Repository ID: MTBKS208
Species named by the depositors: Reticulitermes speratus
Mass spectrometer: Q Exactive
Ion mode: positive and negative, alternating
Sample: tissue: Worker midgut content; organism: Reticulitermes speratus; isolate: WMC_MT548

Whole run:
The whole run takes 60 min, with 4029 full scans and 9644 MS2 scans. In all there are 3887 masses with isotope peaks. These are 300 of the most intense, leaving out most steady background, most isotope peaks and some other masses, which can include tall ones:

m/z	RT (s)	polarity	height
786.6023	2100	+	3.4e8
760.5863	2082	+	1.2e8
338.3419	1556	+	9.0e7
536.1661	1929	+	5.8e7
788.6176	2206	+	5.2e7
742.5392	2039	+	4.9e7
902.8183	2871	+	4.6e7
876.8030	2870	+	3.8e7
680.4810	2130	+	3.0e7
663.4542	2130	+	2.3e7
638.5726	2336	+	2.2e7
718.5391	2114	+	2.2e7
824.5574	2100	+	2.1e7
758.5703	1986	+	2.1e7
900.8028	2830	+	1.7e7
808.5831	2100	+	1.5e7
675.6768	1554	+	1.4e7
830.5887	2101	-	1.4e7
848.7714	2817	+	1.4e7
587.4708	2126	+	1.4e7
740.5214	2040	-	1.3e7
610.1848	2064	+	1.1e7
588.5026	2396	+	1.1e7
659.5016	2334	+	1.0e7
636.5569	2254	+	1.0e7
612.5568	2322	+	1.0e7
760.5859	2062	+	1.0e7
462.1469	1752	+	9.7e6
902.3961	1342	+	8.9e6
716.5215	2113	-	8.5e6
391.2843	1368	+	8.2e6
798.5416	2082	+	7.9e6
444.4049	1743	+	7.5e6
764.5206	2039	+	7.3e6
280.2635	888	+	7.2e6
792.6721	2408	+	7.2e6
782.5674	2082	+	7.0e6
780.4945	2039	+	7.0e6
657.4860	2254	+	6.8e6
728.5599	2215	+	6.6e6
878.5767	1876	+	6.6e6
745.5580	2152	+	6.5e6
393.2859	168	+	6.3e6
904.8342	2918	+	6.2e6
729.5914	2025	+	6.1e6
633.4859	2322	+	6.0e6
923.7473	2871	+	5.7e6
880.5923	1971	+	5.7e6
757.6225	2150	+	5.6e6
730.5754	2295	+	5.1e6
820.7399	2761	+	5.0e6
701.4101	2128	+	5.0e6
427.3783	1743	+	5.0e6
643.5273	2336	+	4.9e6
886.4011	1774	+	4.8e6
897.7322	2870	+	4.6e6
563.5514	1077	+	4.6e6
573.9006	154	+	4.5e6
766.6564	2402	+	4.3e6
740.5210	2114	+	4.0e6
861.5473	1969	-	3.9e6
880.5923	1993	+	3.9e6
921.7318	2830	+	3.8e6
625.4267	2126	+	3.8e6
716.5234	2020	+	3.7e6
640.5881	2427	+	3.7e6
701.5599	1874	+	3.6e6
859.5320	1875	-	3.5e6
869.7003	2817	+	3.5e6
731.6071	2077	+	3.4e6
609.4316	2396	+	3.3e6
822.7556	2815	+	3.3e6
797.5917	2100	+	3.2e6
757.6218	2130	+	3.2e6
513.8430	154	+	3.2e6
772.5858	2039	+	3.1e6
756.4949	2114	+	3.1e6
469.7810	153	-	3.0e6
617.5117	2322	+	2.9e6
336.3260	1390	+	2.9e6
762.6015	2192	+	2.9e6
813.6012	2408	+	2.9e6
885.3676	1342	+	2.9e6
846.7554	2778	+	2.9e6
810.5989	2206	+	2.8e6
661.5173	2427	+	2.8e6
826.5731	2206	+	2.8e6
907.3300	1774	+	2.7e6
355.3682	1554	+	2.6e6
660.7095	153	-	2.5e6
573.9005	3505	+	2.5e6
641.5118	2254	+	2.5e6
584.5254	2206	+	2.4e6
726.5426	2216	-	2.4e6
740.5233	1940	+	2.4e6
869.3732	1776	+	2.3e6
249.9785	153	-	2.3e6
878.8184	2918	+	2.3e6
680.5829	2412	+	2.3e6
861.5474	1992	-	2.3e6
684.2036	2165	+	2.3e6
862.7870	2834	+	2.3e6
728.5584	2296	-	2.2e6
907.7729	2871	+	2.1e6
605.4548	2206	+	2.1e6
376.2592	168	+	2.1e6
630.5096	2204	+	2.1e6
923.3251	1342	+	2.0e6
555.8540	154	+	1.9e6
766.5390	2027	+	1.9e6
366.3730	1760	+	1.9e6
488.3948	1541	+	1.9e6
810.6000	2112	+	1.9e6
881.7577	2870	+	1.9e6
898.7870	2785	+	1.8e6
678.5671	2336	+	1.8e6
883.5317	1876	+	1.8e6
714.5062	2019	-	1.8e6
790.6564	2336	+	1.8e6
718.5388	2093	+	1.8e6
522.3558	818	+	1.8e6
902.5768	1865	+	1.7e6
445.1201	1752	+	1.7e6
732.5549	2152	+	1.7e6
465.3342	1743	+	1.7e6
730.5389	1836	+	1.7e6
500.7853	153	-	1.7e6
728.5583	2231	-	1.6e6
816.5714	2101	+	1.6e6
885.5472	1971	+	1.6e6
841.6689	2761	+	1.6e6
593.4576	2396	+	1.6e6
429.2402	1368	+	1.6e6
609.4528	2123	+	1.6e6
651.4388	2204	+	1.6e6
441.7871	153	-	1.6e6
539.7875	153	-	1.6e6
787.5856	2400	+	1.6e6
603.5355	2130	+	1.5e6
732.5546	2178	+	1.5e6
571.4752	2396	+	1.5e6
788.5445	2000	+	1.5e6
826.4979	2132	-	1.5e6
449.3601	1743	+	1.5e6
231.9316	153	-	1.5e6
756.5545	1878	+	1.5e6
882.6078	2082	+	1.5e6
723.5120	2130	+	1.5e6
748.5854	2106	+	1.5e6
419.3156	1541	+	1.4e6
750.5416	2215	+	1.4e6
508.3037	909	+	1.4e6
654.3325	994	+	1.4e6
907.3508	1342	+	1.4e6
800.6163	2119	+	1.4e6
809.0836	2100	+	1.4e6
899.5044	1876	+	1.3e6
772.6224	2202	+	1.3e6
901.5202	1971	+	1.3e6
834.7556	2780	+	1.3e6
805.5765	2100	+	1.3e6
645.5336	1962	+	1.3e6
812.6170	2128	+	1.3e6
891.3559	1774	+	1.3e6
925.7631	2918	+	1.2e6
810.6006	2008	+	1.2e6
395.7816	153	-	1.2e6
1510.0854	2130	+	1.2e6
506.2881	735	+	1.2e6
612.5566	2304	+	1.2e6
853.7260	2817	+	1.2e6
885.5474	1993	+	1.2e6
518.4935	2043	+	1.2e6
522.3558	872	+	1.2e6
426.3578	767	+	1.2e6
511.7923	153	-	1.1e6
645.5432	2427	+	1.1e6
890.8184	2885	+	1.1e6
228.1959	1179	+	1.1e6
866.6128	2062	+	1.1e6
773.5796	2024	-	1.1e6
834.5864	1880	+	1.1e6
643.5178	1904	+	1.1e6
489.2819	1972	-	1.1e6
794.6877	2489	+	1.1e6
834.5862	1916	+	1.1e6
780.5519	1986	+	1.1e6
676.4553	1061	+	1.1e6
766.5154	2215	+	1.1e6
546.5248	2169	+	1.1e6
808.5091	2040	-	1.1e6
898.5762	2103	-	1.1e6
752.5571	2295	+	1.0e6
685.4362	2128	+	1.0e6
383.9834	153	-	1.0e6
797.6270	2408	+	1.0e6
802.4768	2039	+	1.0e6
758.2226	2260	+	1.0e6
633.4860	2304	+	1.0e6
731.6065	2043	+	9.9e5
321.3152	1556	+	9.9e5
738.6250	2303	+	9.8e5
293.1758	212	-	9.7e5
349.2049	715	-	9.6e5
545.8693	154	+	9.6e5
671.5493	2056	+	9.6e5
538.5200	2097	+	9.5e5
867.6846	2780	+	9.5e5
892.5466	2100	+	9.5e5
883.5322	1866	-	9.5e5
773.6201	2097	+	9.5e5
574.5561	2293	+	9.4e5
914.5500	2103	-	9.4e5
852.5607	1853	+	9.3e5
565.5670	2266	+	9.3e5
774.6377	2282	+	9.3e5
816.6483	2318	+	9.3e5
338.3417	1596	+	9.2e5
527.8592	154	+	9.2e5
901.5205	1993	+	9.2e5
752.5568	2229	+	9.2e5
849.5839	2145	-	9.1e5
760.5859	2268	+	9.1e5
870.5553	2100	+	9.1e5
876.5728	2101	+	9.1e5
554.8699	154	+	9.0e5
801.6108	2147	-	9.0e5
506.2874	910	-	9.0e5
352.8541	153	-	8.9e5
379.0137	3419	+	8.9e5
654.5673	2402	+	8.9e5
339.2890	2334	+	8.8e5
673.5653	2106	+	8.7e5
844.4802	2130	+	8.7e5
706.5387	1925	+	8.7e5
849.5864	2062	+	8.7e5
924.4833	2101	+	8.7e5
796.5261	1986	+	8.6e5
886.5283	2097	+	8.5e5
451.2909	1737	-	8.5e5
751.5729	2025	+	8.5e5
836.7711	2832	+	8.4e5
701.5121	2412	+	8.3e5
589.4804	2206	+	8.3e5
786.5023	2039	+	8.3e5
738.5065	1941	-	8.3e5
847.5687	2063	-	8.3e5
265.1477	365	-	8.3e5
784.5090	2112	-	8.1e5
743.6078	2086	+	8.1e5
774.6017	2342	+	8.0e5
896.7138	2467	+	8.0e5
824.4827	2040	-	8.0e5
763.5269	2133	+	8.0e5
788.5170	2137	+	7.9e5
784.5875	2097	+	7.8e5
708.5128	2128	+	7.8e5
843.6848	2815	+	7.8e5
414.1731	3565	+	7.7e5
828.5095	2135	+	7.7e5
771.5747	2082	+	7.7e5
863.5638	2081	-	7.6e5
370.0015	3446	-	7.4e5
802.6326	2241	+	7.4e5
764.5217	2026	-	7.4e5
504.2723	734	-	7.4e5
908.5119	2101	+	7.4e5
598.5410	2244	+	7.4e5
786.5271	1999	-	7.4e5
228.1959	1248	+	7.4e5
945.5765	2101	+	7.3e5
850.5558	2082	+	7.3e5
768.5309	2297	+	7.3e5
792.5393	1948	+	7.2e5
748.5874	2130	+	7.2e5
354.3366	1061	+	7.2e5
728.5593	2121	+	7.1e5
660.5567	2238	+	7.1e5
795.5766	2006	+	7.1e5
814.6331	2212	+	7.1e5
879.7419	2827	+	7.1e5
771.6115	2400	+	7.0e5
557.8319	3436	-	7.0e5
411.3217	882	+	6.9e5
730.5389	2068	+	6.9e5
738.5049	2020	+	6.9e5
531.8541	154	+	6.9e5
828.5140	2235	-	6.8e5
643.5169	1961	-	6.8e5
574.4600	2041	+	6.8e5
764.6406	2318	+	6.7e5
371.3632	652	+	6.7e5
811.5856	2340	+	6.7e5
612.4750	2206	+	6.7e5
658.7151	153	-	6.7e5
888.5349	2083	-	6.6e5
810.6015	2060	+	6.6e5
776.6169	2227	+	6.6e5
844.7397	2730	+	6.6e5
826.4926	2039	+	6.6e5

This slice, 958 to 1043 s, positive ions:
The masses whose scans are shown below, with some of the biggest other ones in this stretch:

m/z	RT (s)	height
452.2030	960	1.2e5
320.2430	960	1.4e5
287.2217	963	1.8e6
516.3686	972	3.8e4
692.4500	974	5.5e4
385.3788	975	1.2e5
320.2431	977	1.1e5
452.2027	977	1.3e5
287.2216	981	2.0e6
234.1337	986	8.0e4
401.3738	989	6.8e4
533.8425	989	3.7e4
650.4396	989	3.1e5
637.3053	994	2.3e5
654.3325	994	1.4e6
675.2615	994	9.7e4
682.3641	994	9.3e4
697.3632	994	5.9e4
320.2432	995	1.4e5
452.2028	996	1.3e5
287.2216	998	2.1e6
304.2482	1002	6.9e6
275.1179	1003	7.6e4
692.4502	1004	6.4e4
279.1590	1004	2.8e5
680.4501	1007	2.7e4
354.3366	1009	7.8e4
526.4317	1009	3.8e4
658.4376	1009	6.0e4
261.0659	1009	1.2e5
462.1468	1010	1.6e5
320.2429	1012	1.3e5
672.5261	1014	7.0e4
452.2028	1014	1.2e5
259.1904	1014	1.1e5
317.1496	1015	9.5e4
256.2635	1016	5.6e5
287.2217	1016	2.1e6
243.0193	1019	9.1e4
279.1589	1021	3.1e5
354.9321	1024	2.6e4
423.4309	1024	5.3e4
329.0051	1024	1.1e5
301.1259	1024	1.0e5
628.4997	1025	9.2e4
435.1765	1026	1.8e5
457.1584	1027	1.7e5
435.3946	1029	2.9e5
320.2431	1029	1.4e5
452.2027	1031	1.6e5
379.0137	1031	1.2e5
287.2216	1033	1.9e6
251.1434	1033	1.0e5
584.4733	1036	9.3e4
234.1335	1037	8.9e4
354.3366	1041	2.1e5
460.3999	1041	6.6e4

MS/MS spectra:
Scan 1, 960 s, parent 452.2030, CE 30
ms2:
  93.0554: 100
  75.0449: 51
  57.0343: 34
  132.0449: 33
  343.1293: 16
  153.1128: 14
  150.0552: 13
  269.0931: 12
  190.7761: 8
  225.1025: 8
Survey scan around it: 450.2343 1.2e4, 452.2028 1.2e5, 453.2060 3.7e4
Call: Ion C21H30N3O8+, likely [M+NH4]+ of C21H26N2O8; structure open. Estimated probability 0.93.
Peak assignments: m/z 57.0343 C3H5O+; m/z 75.0449 C3H7O2+; m/z 93.0554 C3H9O3+; m/z 132.0449 C8H6NO+; m/z 150.0552 C8H8NO2+; m/z 225.1025 C14H13N2O+; m/z 343.1293 C18H19N2O5+
Possible structures for C21H26N2O8 [M+NH4]+ (probability): 21% O=C(Nc1ccc(Cc2ccc(NC(=O)OCC(O)CO)cc2)cc1)OCC(O)CO (in silico); 6% O=C(Nc1ccc(Cc2ccc(NC(=O)OC(CO)CO)cc2)cc1)OC(CO)CO; 73% none of these

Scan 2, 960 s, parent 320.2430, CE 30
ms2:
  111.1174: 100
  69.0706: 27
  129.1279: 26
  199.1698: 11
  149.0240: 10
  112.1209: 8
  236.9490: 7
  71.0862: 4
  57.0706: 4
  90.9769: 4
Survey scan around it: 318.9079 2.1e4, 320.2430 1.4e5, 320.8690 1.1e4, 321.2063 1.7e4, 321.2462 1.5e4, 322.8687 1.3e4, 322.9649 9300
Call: Ion C16H34NO5+, likely [M+NH4]+ of C16H30O5; structure open. Estimated probability 0.96.
Peak assignments: m/z 57.0706 C4H9+; m/z 69.0706 C5H9+; m/z 71.0862 C5H11+; m/z 111.1174 C8H15+; m/z 129.1279 C8H17O+; m/z 199.1698 C12H23O2+

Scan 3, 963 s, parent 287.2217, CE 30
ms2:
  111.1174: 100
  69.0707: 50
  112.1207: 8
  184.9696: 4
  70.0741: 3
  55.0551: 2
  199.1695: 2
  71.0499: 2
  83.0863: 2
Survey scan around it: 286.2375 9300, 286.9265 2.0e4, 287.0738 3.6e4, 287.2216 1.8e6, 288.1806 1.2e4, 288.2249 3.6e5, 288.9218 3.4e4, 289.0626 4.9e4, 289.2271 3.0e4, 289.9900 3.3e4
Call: [M+H]+, C16H30O4, CC(C)C(=O)OCC(C)(C)C(OC(=O)C(C)C)C(C)C, 2,2,4-Trimethyl-1,3-pentadienol diisobutyrate [level 2].
Peak assignments: m/z 55.0551 C4H7+; m/z 69.0707 C5H9+; m/z 71.0499 C4H7O+; m/z 111.1174 C8H15+

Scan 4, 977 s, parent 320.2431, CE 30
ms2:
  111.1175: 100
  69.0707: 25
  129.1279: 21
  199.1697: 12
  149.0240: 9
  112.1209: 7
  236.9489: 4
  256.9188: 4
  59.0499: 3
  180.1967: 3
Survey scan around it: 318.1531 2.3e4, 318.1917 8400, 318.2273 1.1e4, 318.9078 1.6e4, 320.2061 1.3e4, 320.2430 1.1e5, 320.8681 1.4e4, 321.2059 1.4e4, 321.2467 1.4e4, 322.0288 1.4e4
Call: Ion C16H34NO5+, likely [M+NH4]+ of C16H30O5; structure open. Estimated probability 0.96.
Peak assignments: m/z 69.0707 C5H9+; m/z 111.1175 C8H15+; m/z 129.1279 C8H17O+; m/z 199.1697 C12H23O2+

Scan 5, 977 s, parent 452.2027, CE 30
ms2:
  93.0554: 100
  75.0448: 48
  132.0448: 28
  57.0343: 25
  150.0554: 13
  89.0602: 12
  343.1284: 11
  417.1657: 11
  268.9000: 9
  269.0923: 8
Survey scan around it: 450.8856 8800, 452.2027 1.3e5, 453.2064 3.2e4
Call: Ion C21H30N3O8+, likely [M+NH4]+ of C21H26N2O8; structure open. Estimated probability 0.92.
Peak assignments: m/z 57.0343 C3H5O+; m/z 75.0448 C3H7O2+; m/z 89.0602 C4H9O2+; m/z 93.0554 C3H9O3+; m/z 132.0448 C8H6NO+; m/z 150.0554 C8H8NO2+; m/z 417.1657 C21H25N2O7+
Possible structures for C21H26N2O8 [M+NH4]+ (probability): 21% O=C(Nc1ccc(Cc2ccc(NC(=O)OCC(O)CO)cc2)cc1)OCC(O)CO (in silico); 6% O=C(Nc1ccc(Cc2ccc(NC(=O)OC(CO)CO)cc2)cc1)OC(CO)CO; 73% none of these

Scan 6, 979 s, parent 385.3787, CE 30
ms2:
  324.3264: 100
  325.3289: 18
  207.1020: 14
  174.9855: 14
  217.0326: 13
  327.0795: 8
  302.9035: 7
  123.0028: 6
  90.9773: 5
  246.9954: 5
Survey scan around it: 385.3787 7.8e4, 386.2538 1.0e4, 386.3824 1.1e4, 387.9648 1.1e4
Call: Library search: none. Candidate ion formulas, none certain: C23H49N2O2+, score 0.14.

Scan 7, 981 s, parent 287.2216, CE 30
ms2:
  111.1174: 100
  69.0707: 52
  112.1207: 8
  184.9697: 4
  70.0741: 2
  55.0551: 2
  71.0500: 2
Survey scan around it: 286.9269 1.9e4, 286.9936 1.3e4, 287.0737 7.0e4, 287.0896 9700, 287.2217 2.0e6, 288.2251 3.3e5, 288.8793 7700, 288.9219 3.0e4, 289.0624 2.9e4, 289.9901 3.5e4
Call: Neutral formula C16H30O4 ([M+H]+); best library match 2,2,4-Trimethyl-1,3-pentadienol diisobutyrate, SMILES CC(C)C(=O)OCC(C)(C)C(OC(=O)C(C)C)C(C)C.
Peak assignments: m/z 55.0551 C4H7+; m/z 69.0707 C5H9+; m/z 71.0500 C4H7O+; m/z 111.1174 C8H15+

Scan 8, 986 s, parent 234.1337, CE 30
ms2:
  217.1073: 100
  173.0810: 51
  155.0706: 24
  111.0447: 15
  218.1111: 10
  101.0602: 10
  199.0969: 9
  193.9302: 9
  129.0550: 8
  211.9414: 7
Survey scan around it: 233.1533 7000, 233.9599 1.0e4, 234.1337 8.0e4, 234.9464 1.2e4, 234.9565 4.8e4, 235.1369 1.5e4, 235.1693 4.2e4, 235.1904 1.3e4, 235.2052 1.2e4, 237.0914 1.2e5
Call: Composition C10H20NO5+; not identified further. Estimated probability 1.00.
Peak assignments: m/z 101.0602 C5H9O2+; m/z 111.0447 C6H7O2+; m/z 129.0550 C6H9O3+; m/z 155.0706 C8H11O3+; m/z 173.0810 C8H13O4+; m/z 199.0969 C10H15O4+; m/z 217.1073 C10H17O5+

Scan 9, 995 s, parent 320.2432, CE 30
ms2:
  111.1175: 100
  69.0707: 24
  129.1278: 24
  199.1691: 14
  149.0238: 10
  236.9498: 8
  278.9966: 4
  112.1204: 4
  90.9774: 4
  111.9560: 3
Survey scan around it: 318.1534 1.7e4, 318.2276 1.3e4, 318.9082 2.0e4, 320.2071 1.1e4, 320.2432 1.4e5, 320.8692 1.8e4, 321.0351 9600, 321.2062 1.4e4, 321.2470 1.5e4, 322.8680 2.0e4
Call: Ion C16H34NO5+, likely [M+NH4]+ of C16H30O5; structure open. Estimated probability 0.95.
Peak assignments: m/z 69.0707 C5H9+; m/z 111.1175 C8H15+; m/z 129.1278 C8H17O+; m/z 199.1691 C12H23O2+

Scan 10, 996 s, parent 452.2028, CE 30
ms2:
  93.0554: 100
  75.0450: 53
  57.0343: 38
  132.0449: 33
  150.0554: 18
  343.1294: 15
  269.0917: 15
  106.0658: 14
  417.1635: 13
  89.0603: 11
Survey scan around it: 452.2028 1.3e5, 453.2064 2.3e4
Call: Ion C21H30N3O8+, likely [M+NH4]+ of C21H26N2O8; structure open. Estimated probability 0.92.
Peak assignments: m/z 57.0343 C3H5O+; m/z 75.0450 C3H7O2+; m/z 89.0603 C4H9O2+; m/z 93.0554 C3H9O3+; m/z 106.0658 C7H8N+; m/z 132.0449 C8H6NO+; m/z 150.0554 C8H8NO2+; m/z 343.1294 C18H19N2O5+
Possible structures for C21H26N2O8 [M+NH4]+ (probability): 21% O=C(Nc1ccc(Cc2ccc(NC(=O)OCC(O)CO)cc2)cc1)OCC(O)CO (in silico); 6% O=C(Nc1ccc(Cc2ccc(NC(=O)OC(CO)CO)cc2)cc1)OC(CO)CO; 73% none of these

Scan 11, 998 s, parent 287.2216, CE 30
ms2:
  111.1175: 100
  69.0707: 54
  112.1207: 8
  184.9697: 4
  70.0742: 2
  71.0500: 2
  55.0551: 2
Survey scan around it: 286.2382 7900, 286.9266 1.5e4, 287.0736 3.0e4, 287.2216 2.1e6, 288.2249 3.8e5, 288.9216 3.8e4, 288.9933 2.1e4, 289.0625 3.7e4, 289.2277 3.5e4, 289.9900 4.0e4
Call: Putatively 2,2,4-Trimethyl-1,3-pentadienol diisobutyrate (C16H30O4, [M+H]+): CC(C)C(=O)OCC(C)(C)C(OC(=O)C(C)C)C(C)C Isomers are not excluded.
Peak assignments: m/z 55.0551 C4H7+; m/z 69.0707 C5H9+; m/z 71.0500 C4H7O+; m/z 111.1175 C8H15+

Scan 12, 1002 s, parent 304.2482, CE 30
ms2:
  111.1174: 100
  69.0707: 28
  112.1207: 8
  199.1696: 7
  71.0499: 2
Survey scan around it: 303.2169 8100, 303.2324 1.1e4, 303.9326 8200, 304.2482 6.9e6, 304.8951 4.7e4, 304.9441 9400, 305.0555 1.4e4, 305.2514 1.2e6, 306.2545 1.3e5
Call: Likely 2,2,4-Trimethyl-1,3-pentadienol diisobutyrate, CC(C)C(=O)OCC(C)(C)C(OC(=O)C(C)C)C(C)C (C16H30O4, [M+NH4]+). Estimated probability 0.87. Class: Carboxylic acids and derivatives.
Peak assignments: m/z 69.0707 C5H9+; m/z 111.1174 C8H15+; m/z 199.1696 C12H23O2+
Possible structures for C16H30O4 [M+NH4]+ (probability): 87% 2,2,4-Trimethyl-1,3-pentadienol diisobutyrate, CC(C)C(=O)OCC(C)(C)C(OC(=O)C(C)C)C(C)C; 4% (3-butanoyloxy-2,2,4-trimethylpentyl) butanoate, CCCC(=O)OCC(C)(C)C(OC(=O)CCC)C(C)C; 9% none of these

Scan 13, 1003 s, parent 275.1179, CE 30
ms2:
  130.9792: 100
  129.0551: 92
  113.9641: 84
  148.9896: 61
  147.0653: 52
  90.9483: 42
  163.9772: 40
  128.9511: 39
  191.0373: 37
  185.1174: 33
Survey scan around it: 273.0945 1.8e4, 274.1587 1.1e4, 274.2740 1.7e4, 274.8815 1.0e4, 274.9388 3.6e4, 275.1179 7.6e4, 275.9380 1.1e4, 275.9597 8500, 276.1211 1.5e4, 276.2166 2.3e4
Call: Likely iron adduct ion: FeC11H25NO3+. Estimated probability 0.91.

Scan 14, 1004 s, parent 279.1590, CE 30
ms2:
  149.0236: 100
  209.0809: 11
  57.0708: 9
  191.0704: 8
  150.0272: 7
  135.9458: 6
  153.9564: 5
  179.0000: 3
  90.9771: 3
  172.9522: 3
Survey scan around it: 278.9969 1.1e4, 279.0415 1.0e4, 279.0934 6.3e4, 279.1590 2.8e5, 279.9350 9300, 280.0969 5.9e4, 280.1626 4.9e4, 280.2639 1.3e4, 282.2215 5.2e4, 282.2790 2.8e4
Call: Ion C16H23O4+, likely [M+H]+ of C16H22O4; structure open. Estimated probability 1.00. Class: Benzene and substituted derivatives.
Peak assignments: m/z 57.0708 C4H9+; m/z 149.0236 C8H5O3+; m/z 191.0704 C11H11O3+; m/z 209.0809 C11H13O4+

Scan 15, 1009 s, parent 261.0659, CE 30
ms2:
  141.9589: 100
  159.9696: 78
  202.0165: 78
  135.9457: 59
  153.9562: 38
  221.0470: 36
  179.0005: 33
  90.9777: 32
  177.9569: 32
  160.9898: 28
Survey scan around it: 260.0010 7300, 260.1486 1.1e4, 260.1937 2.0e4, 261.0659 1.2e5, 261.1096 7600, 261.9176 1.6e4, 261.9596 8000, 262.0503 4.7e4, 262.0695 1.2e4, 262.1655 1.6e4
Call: Likely iron adduct ion: FeC9H19NO4+. Estimated probability 0.83.

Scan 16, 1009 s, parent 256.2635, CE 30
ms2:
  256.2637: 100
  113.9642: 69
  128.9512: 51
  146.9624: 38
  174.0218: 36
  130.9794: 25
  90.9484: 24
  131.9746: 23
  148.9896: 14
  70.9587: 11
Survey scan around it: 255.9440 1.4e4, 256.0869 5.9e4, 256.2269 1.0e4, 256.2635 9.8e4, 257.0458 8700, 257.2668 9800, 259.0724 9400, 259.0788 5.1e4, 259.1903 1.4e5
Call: Tentative composition C16H34NO+. The call may need more than this one scan. Some main peaks are unassigned, so the spectrum may be mixed.

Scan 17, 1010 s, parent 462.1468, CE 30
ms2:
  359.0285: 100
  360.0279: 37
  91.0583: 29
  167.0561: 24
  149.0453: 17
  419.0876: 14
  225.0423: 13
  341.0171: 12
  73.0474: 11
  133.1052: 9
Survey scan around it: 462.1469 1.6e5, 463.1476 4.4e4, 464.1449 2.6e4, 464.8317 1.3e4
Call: Likely siloxane background ion. Estimated probability 0.95.

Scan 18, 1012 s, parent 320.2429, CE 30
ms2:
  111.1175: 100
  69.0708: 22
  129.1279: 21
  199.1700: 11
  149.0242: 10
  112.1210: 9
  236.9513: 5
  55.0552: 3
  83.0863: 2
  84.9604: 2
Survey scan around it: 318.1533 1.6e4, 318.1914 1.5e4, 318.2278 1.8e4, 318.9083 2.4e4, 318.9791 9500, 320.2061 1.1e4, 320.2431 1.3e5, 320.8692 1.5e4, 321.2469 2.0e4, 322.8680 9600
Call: Ion C16H34NO5+, likely [M+NH4]+ of C16H30O5; structure open. Estimated probability 0.96.
Peak assignments: m/z 69.0708 C5H9+; m/z 111.1175 C8H15+; m/z 129.1279 C8H17O+; m/z 199.1700 C12H23O2+

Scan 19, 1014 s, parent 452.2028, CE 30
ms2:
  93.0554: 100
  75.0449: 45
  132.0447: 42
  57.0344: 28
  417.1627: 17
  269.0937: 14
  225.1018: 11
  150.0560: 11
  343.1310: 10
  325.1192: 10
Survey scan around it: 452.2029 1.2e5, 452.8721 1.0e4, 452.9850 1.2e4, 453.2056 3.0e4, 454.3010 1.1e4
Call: Ion C21H30N3O8+, likely [M+NH4]+ of C21H26N2O8; structure open. Estimated probability 0.95. Class: Benzene and substituted derivatives.
Peak assignments: m/z 57.0344 C3H5O+; m/z 75.0449 C3H7O2+; m/z 93.0554 C3H9O3+; m/z 132.0447 C8H6NO+; m/z 150.0560 C8H8NO2+; m/z 325.1192 C18H17N2O4+
Possible structures for C21H26N2O8 [M+NH4]+ (probability): 21% O=C(Nc1ccc(Cc2ccc(NC(=O)OCC(O)CO)cc2)cc1)OCC(O)CO (in silico); 6% O=C(Nc1ccc(Cc2ccc(NC(=O)OC(CO)CO)cc2)cc1)OC(CO)CO; 73% none of these

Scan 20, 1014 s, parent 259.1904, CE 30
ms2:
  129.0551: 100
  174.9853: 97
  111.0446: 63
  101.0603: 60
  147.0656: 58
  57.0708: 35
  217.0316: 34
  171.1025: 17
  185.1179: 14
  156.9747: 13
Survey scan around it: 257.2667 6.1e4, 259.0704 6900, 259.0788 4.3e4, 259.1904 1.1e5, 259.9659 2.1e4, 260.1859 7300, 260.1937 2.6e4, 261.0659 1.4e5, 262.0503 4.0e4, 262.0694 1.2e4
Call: [M+H]+ of C14H26O4; best candidate, uncertain: dibutyladipate, CCCCOC(=O)CCCCC(=O)OCCCC. Estimated probability 0.54.
Peak assignments: m/z 57.0708 C4H9+; m/z 101.0603 C5H9O2+; m/z 111.0446 C6H7O2+; m/z 129.0551 C6H9O3+; m/z 147.0656 C6H11O4+; m/z 171.1025 C9H15O3+; m/z 185.1179 C10H17O3+
Possible structures for C14H26O4 [M+H]+ (probability): 54% dibutyladipate, CCCCOC(=O)CCCCC(=O)OCCCC; 19% Diisobutyl adipate, CC(C)COC(=O)CCCCC(=O)OCC(C)C; 27% none of these

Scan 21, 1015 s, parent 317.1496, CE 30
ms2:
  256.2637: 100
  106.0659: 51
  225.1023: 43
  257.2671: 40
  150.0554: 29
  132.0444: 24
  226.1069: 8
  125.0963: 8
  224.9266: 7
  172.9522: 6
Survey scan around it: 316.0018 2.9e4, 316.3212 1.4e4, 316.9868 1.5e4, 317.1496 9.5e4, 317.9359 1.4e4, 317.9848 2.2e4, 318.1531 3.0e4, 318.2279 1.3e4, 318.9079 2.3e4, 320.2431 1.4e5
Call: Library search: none. No confident formula.

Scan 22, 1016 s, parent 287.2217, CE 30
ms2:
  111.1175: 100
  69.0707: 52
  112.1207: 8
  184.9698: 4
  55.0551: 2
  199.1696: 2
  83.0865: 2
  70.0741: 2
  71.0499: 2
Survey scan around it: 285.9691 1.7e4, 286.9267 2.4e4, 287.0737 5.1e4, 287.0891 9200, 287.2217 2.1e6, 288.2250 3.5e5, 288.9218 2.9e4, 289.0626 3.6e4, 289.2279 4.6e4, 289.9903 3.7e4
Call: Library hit: 2,2,4-Trimethyl-1,3-pentadienol diisobutyrate; C16H30O4; [M+H]+; CC(C)C(=O)OCC(C)(C)C(OC(=O)C(C)C)C(C)C. Stereochemistry is not determined.
Peak assignments: m/z 55.0551 C4H7+; m/z 69.0707 C5H9+; m/z 71.0499 C4H7O+; m/z 111.1175 C8H15+

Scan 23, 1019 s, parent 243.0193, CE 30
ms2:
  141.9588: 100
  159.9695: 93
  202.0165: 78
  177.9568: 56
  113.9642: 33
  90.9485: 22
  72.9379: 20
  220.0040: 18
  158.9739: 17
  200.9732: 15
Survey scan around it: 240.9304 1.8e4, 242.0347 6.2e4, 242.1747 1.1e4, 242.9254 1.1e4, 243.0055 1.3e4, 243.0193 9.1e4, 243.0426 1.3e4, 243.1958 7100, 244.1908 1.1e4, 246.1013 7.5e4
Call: Likely inorganic or metal-containing ion. Estimated probability 0.80.

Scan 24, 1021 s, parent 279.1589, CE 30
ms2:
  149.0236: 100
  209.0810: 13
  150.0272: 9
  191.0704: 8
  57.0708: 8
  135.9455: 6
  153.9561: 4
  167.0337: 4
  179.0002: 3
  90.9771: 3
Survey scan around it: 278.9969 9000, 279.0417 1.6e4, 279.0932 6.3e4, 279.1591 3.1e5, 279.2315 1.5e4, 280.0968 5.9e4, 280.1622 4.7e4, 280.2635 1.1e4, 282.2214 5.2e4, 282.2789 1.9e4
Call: Ion C16H23O4+, likely [M+H]+ of C16H22O4; structure open. Estimated probability 0.99.
Peak assignments: m/z 57.0708 C4H9+; m/z 149.0236 C8H5O3+; m/z 191.0704 C11H11O3+; m/z 209.0810 C11H13O4+

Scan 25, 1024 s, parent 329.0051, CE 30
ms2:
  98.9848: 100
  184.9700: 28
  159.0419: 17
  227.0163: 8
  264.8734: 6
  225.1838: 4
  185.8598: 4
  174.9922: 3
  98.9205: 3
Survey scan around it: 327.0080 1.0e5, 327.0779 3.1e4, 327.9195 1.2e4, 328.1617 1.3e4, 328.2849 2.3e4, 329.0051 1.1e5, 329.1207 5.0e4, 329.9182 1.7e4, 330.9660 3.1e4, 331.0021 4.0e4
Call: Likely inorganic or metal-containing ion. This scan alone may not settle the call. Estimated probability 0.78.

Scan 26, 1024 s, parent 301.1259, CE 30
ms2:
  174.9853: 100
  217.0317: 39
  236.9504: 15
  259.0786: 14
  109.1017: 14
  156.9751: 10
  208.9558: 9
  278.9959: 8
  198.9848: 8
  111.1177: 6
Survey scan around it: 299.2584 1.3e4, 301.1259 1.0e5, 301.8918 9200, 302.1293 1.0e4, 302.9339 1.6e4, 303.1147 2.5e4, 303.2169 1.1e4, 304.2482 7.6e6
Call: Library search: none. Candidate ion formulas, none certain: C18H21O2S+, score 0.47. Neutral losses: C3H6 to 259.0786.

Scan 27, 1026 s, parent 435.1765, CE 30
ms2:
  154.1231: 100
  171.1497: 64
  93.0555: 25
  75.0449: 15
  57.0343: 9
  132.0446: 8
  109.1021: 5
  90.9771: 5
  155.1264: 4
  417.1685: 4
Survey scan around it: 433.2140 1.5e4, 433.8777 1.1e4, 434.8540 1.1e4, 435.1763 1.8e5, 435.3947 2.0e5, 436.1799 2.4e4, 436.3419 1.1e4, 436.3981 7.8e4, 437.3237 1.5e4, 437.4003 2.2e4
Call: Tentative composition C21H27N2O8+. This ion alone may not settle the call. Estimated probability 0.77. The spectrum may be mixed.
Peak assignments: m/z 57.0343 C3H5O+; m/z 75.0449 C3H7O2+; m/z 93.0555 C3H9O3+; m/z 109.1021 C8H13+; m/z 132.0446 C8H6NO+; m/z 154.1231 C9H16NO+; m/z 171.1497 C9H19N2O+

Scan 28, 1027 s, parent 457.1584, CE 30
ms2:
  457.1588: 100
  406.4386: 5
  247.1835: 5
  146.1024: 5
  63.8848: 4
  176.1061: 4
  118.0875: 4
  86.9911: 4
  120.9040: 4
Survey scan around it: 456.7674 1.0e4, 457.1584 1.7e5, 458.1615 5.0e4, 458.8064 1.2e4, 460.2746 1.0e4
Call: Composition C21H26N2NaO8+; not identified further. This ion alone may not settle the call.

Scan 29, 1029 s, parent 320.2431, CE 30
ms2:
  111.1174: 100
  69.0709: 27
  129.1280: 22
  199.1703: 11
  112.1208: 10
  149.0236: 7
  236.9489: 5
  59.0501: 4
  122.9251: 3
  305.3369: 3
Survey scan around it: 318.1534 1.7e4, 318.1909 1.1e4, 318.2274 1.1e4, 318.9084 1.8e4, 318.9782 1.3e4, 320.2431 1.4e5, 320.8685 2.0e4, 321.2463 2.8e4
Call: Ion C16H34NO5+, likely [M+NH4]+ of C16H30O5; structure open. Estimated probability 0.95.
Peak assignments: m/z 69.0709 C5H9+; m/z 111.1174 C8H15+; m/z 129.1280 C8H17O+; m/z 199.1703 C12H23O2+

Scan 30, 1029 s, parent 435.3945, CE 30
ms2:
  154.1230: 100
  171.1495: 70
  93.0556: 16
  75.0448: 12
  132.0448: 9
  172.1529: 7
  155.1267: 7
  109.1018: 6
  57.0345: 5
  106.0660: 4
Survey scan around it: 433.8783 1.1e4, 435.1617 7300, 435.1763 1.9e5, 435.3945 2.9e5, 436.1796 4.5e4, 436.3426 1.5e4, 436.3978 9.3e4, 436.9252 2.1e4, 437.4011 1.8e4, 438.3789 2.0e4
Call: Composition C27H51N2O2+; not identified further. This scan alone may not settle the call. Estimated probability 0.98.
Peak assignments: m/z 57.0345 C3H5O+; m/z 75.0448 C3H7O2+; m/z 106.0660 C7H8N+; m/z 109.1018 C8H13+; m/z 132.0448 C8H6NO+; m/z 154.1230 C9H16NO+; m/z 171.1495 C9H19N2O+

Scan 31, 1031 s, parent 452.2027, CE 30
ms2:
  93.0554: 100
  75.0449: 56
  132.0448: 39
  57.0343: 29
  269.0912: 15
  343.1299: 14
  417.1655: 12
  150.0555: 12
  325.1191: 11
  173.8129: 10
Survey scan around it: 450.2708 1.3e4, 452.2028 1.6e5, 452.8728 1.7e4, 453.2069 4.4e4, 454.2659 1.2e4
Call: Ion C21H30N3O8+, likely [M+NH4]+ of C21H26N2O8; structure open. Estimated probability 0.93.
Peak assignments: m/z 57.0343 C3H5O+; m/z 75.0449 C3H7O2+; m/z 93.0554 C3H9O3+; m/z 132.0448 C8H6NO+; m/z 150.0555 C8H8NO2+; m/z 325.1191 C18H17N2O4+; m/z 343.1299 C18H19N2O5+
Possible structures for C21H26N2O8 [M+NH4]+ (probability): 21% O=C(Nc1ccc(Cc2ccc(NC(=O)OCC(O)CO)cc2)cc1)OCC(O)CO (in silico); 6% O=C(Nc1ccc(Cc2ccc(NC(=O)OC(CO)CO)cc2)cc1)OC(CO)CO; 73% none of these

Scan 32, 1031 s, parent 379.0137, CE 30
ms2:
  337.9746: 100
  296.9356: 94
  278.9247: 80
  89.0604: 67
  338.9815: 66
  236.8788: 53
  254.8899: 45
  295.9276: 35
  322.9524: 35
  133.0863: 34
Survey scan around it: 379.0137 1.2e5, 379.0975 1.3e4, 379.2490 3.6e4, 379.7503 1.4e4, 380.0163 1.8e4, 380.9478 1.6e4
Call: Likely inorganic or metal-containing ion. Estimated probability 0.80.

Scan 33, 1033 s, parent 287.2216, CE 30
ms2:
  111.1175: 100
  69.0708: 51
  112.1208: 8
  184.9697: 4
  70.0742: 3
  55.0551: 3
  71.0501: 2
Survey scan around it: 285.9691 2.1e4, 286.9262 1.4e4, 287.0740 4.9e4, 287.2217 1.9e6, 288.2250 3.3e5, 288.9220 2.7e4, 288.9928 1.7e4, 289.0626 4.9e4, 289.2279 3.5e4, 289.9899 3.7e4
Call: Putatively 2,2,4-Trimethyl-1,3-pentadienol diisobutyrate (C16H30O4, [M+H]+): CC(C)C(=O)OCC(C)(C)C(OC(=O)C(C)C)C(C)C Stereochemistry is not determined.
Peak assignments: m/z 55.0551 C4H7+; m/z 69.0708 C5H9+; m/z 71.0501 C4H7O+; m/z 111.1175 C8H15+

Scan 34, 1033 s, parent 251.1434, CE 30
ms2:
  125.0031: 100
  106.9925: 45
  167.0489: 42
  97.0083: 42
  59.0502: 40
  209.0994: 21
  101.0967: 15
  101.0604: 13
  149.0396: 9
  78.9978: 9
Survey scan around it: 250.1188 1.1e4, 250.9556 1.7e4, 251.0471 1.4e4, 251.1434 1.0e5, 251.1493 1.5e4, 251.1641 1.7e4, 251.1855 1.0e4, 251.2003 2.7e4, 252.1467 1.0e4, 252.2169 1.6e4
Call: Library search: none. No confident formula. The spectrum may be mixed.

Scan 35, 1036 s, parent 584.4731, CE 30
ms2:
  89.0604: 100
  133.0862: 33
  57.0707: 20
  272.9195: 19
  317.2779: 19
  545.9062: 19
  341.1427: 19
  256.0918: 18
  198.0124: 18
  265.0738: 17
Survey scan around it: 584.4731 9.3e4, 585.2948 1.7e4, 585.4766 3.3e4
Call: Tentatively CCCCCCCCCCCCCCOCCOCCOCCOCCOCCOCCOCCOCCO or a related isomer (C30H62O9, [M+NH4]+). Estimated probability 0.51.
Peak assignments: m/z 57.0707 C4H9+; m/z 89.0604 C4H9O2+; m/z 133.0862 C6H13O3+
Possible structures for C30H62O9 [M+NH4]+ (probability): 42% CCCCCCCCCCCCCCOCCOCCOCCOCCOCCOCCOCCOCCO; 12% CCCCCCCCOCCOCCOCCOCCOCCOCCOCCOCCOCCCCCC; 12% CCCCCCCOCCOCCOCCOCCOCCOCCOCCOCCOCCCCCCC; 34% none of these

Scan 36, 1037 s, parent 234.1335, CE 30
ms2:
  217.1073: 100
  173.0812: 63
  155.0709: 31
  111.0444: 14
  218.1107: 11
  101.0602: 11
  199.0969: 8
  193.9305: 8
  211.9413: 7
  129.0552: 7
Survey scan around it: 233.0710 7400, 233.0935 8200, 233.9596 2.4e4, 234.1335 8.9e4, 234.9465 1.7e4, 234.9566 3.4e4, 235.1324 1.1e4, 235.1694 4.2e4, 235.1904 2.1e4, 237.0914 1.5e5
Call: Composition C10H20NO5+; not identified further. Estimated probability 1.00.
Peak assignments: m/z 101.0602 C5H9O2+; m/z 111.0444 C6H7O2+; m/z 129.0552 C6H9O3+; m/z 155.0709 C8H11O3+; m/z 173.0812 C8H13O4+; m/z 199.0969 C10H15O4+; m/z 217.1073 C10H17O5+

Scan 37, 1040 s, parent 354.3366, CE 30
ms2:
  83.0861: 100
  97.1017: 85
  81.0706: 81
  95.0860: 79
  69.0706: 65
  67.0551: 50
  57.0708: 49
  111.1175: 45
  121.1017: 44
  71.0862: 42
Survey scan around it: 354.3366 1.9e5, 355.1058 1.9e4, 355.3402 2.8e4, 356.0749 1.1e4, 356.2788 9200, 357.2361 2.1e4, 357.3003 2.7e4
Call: Composition C22H44NO2+; not identified further. Estimated probability 1.00.
Peak assignments: m/z 57.0708 C4H9+; m/z 67.0551 C5H7+; m/z 69.0706 C5H9+; m/z 71.0862 C5H11+; m/z 81.0706 C6H9+; m/z 83.0861 C6H11+; m/z 95.0860 C7H11+; m/z 97.1017 C7H13+; m/z 111.1175 C8H15+; m/z 121.1017 C9H13+

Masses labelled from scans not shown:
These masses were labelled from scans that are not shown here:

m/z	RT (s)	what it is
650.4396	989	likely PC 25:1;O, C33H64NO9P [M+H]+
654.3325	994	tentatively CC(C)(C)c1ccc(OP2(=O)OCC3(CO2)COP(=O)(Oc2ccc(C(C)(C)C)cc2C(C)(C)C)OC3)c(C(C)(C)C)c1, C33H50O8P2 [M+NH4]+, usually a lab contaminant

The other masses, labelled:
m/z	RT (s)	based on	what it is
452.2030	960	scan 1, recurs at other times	probably C21H26N2O8 [M+NH4]+ (perhaps background, or a peak's tail)
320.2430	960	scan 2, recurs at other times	probably C16H30O5 [M+NH4]+ (perhaps background, or a peak's tail)
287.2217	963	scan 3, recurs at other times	putatively 2,2,4-Trimethyl-1,3-pentadienol diisobutyrate, C16H30O4 [M+H]+, usually a lab contaminant (perhaps background, or a peak's tail)
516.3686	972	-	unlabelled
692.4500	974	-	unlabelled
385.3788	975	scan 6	unlabelled
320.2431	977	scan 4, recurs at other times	probably C16H30O5 [M+NH4]+ (perhaps background, or a peak's tail)
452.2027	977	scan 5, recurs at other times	probably C21H26N2O8 [M+NH4]+ (perhaps background, or a peak's tail)
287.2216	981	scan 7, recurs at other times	putatively 2,2,4-Trimethyl-1,3-pentadienol diisobutyrate, C16H30O4 [M+H]+, usually a lab contaminant (perhaps background, or a peak's tail)
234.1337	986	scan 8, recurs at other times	C10H20NO5+ (perhaps background, or a peak's tail)
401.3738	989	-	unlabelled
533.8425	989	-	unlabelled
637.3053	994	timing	probably [M+H]+ of the molecule that gives 654.3325 (C33H50O8P2), usually a lab contaminant
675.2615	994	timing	probably [M+K]+ of the molecule that gives 654.3325 (C33H50O8P2), usually a lab contaminant
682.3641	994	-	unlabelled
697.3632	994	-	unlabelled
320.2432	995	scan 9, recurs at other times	probably C16H30O5 [M+NH4]+ (perhaps background, or a peak's tail)
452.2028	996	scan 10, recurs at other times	probably C21H26N2O8 [M+NH4]+ (perhaps background, or a peak's tail)
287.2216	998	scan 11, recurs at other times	putatively 2,2,4-Trimethyl-1,3-pentadienol diisobutyrate, C16H30O4 [M+H]+, usually a lab contaminant (perhaps background, or a peak's tail)
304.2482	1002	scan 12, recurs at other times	likely 2,2,4-Trimethyl-1,3-pentadienol diisobutyrate, C16H30O4 [M+NH4]+, usually a lab contaminant (perhaps background, or a peak's tail)
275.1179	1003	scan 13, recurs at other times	probably an iron adduct ion (perhaps background, or a peak's tail)
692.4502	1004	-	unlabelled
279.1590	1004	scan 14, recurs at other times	probably C16H22O4 [M+H]+ (perhaps background, or a peak's tail)
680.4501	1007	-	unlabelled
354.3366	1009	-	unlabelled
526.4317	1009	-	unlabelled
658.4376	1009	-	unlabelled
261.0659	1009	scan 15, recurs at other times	probably an iron adduct ion (perhaps background, or a peak's tail)
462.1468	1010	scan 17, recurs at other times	probably a siloxane background ion (perhaps background, or a peak's tail)
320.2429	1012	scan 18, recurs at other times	probably C16H30O5 [M+NH4]+ (perhaps background, or a peak's tail)
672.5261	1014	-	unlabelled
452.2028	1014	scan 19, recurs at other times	probably C21H26N2O8 [M+NH4]+ (perhaps background, or a peak's tail)
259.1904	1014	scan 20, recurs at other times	tentatively dibutyladipate, C14H26O4 [M+H]+, usually a lab contaminant (perhaps background, or a peak's tail)
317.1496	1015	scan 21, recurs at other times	unlabelled (perhaps background, or a peak's tail)
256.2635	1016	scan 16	tentatively C16H34NO+ (the spectrum may be mixed)
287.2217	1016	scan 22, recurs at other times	putatively 2,2,4-Trimethyl-1,3-pentadienol diisobutyrate, C16H30O4 [M+H]+, usually a lab contaminant (perhaps background, or a peak's tail)
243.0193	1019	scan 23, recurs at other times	probably an inorganic or metal-containing ion (perhaps background, or a peak's tail)
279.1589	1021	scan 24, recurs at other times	probably C16H22O4 [M+H]+ (perhaps background, or a peak's tail)
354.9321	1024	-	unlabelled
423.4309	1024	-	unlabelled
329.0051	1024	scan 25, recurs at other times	probably an inorganic or metal-containing ion (perhaps background, or a peak's tail)
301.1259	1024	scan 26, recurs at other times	unlabelled (perhaps background, or a peak's tail)
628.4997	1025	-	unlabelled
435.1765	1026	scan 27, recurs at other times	tentatively C21H27N2O8+ (the spectrum may be mixed) (perhaps background, or a peak's tail)
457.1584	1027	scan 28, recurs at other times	probably C21H26N2NaO8+ (perhaps background, or a peak's tail)
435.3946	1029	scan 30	probably C27H51N2O2+
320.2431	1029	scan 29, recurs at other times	probably C16H30O5 [M+NH4]+ (perhaps background, or a peak's tail)
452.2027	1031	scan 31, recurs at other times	probably C21H26N2O8 [M+NH4]+ (perhaps background, or a peak's tail)
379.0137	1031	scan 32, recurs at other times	probably an inorganic or metal-containing ion (perhaps background, or a peak's tail)
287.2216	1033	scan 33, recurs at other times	putatively 2,2,4-Trimethyl-1,3-pentadienol diisobutyrate, C16H30O4 [M+H]+, usually a lab contaminant (perhaps background, or a peak's tail)
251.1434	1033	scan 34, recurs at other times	unlabelled (perhaps background, or a peak's tail)
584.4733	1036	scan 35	tentatively CCCCCCCCCCCCCCOCCOCCOCCOCCOCCOCCOCCOCCO or an isomer, C30H62O9 [M+NH4]+, usually a lab contaminant
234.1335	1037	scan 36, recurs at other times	C10H20NO5+ (perhaps background, or a peak's tail)
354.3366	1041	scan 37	C22H44NO2+
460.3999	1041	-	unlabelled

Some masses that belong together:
- At 994 s, 3 masses probably come from one molecule, tentatively CC(C)(C)c1ccc(OP2(=O)OCC3(CO2)COP(=O)(Oc2ccc(C(C)(C)C)cc2C(C)(C)C)OC3)c(C(C)(C)C)c1 (C33H50O8P2), usually a lab contaminant: 654.3325 [M+NH4]+, 637.3053 [M+H]+ and 675.2615 [M+K]+.